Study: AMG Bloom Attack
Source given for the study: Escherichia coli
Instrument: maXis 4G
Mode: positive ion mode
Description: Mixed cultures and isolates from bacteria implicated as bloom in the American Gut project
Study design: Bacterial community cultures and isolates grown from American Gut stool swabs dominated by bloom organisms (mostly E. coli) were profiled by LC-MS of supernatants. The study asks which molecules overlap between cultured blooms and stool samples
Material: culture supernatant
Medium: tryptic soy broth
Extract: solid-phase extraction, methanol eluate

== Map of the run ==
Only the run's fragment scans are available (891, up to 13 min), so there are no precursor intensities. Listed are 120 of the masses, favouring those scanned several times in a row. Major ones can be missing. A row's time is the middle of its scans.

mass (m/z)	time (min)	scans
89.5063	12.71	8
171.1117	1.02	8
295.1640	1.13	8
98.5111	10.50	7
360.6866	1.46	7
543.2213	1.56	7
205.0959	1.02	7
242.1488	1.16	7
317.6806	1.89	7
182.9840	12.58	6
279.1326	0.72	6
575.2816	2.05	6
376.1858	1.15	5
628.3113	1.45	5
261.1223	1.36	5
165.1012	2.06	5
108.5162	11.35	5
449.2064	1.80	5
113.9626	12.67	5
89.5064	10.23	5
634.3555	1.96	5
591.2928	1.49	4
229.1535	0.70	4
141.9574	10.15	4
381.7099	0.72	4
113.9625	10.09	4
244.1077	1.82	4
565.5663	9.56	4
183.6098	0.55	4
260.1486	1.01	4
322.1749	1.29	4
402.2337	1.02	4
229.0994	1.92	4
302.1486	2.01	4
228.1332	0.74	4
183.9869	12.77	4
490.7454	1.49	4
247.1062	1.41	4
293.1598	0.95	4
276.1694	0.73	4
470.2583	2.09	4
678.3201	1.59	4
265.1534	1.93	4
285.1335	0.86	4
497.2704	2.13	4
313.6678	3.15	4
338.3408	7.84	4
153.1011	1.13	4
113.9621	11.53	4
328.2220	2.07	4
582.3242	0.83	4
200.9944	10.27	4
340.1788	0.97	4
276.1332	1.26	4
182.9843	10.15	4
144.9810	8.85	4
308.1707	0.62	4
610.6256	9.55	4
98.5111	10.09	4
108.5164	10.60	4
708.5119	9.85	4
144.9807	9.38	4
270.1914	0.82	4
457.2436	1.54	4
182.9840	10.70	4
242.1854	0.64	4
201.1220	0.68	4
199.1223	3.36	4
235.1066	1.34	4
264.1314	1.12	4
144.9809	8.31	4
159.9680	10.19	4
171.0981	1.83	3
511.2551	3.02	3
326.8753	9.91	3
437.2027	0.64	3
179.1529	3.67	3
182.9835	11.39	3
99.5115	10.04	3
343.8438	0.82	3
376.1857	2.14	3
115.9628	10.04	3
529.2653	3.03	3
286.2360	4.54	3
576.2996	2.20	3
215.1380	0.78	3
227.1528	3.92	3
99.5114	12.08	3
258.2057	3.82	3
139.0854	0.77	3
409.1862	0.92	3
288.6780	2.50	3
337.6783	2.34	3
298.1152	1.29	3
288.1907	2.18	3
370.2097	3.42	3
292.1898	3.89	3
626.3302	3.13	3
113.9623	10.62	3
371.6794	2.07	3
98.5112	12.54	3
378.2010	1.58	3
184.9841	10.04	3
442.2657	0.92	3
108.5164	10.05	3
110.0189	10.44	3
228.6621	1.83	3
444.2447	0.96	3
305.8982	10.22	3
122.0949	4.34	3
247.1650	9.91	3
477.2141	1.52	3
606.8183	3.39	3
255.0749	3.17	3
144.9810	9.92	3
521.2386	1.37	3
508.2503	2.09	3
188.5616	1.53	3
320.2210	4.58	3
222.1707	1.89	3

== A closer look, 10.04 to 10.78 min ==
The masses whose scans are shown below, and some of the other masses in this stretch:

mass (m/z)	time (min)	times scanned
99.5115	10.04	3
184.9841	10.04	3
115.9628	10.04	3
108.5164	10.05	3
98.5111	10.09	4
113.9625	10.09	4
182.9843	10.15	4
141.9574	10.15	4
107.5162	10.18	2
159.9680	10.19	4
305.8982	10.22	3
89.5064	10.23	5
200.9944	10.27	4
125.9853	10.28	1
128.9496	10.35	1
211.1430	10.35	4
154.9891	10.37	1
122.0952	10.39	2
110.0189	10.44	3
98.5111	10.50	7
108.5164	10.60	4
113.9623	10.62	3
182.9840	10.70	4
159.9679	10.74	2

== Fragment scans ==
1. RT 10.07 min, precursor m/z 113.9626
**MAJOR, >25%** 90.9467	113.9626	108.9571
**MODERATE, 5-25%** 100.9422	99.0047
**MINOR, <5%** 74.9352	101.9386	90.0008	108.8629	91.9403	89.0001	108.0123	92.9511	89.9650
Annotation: Likely inorganic or metal-containing ion. Confidence 0.80.

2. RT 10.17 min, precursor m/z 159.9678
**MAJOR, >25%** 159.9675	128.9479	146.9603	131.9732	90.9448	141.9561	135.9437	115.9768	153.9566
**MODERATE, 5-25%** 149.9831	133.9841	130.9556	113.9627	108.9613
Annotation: Likely inorganic or metal-containing ion. Confidence 0.80.

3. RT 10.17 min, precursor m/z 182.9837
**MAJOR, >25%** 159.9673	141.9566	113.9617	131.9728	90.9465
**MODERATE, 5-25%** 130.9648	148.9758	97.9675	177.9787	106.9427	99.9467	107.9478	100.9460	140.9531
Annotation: Likely inorganic or metal-containing ion. Confidence 0.80.

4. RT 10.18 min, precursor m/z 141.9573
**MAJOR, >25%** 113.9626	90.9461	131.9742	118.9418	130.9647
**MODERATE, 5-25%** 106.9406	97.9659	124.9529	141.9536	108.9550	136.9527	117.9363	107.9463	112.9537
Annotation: Likely inorganic or metal-containing ion. Confidence 0.80.

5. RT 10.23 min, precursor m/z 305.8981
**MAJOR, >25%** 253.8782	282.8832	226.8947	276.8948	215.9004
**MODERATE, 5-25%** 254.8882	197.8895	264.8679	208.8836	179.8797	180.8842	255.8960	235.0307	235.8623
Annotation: Likely inorganic or metal-containing ion. Confidence 0.80.

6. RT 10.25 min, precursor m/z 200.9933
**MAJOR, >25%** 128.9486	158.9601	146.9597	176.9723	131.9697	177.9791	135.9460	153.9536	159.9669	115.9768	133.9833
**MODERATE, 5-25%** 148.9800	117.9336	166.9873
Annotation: Likely inorganic or metal-containing ion. Confidence 0.80.

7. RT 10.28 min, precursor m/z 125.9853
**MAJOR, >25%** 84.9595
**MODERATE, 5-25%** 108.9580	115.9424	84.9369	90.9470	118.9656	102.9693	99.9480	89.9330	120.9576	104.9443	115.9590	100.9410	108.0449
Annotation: Likely inorganic or metal-containing ion. A better scan would help confirm this. Confidence 0.78.

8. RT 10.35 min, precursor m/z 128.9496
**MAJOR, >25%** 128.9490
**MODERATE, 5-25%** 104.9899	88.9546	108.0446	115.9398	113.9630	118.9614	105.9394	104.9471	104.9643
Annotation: Ion formula probably C2H3Cl2O2+. A better scan would help confirm this.

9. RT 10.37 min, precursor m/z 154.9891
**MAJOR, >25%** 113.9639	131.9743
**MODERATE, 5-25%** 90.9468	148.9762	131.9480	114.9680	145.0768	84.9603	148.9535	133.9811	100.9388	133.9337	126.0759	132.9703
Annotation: Likely inorganic or metal-containing ion. A better scan would help confirm this. Confidence 0.72.

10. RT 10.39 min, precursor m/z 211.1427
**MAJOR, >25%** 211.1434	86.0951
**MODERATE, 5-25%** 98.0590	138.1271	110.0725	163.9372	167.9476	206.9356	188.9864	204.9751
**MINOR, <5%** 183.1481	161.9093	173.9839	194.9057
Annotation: Ion formula probably C11H19N2O2+. A better scan would help confirm this.

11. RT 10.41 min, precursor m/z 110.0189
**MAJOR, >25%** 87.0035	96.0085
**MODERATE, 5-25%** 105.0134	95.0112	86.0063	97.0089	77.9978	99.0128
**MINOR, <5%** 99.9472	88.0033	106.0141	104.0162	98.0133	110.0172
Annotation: Likely inorganic or metal-containing ion. Confidence 0.81.

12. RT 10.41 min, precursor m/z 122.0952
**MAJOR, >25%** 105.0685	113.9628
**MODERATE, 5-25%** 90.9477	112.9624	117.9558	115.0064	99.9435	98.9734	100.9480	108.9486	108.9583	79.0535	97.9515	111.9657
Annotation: The ion is C8H12N+. Much of the strong signal is not assigned to this ion.

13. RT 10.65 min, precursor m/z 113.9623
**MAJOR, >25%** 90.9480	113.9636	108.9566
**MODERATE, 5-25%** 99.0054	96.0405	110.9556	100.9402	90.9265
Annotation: Probably not a sample metabolite as such: iron adduct ion, FeC2H4NO+. A better scan would help confirm this. Confidence 0.93.

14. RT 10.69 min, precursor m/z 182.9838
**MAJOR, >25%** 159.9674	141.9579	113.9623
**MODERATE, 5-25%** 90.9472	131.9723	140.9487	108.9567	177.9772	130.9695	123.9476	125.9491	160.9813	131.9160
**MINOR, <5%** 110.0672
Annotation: Likely inorganic or metal-containing ion. A better scan would help confirm this. Confidence 0.78.

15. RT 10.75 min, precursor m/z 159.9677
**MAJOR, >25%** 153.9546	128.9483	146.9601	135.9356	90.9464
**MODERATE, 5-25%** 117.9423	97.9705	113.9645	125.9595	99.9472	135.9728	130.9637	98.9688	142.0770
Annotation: Likely inorganic or metal-containing ion. A better scan would help confirm this. Confidence 0.78.

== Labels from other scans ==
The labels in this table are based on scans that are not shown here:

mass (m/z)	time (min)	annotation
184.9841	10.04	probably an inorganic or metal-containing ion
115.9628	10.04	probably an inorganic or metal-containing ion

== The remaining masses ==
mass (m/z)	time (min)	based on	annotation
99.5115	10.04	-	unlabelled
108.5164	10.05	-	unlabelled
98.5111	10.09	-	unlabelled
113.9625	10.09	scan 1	probably an inorganic or metal-containing ion
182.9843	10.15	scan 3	probably an inorganic or metal-containing ion
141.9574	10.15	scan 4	probably an inorganic or metal-containing ion
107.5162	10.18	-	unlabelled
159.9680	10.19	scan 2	probably an inorganic or metal-containing ion
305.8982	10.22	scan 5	probably an inorganic or metal-containing ion
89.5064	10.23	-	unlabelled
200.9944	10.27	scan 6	probably an inorganic or metal-containing ion
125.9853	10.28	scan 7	probably an inorganic or metal-containing ion
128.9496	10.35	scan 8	tentatively C2H3Cl2O2+
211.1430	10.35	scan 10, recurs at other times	tentatively C11H19N2O2+ (perhaps background, or a peak's tail)
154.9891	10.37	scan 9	probably an inorganic or metal-containing ion
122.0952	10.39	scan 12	probably C8H12N+ (the spectrum may be mixed)
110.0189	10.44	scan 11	probably an inorganic or metal-containing ion
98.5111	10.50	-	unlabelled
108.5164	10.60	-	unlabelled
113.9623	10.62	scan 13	probably an iron adduct ion
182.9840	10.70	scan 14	probably an inorganic or metal-containing ion
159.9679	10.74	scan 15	probably an inorganic or metal-containing ion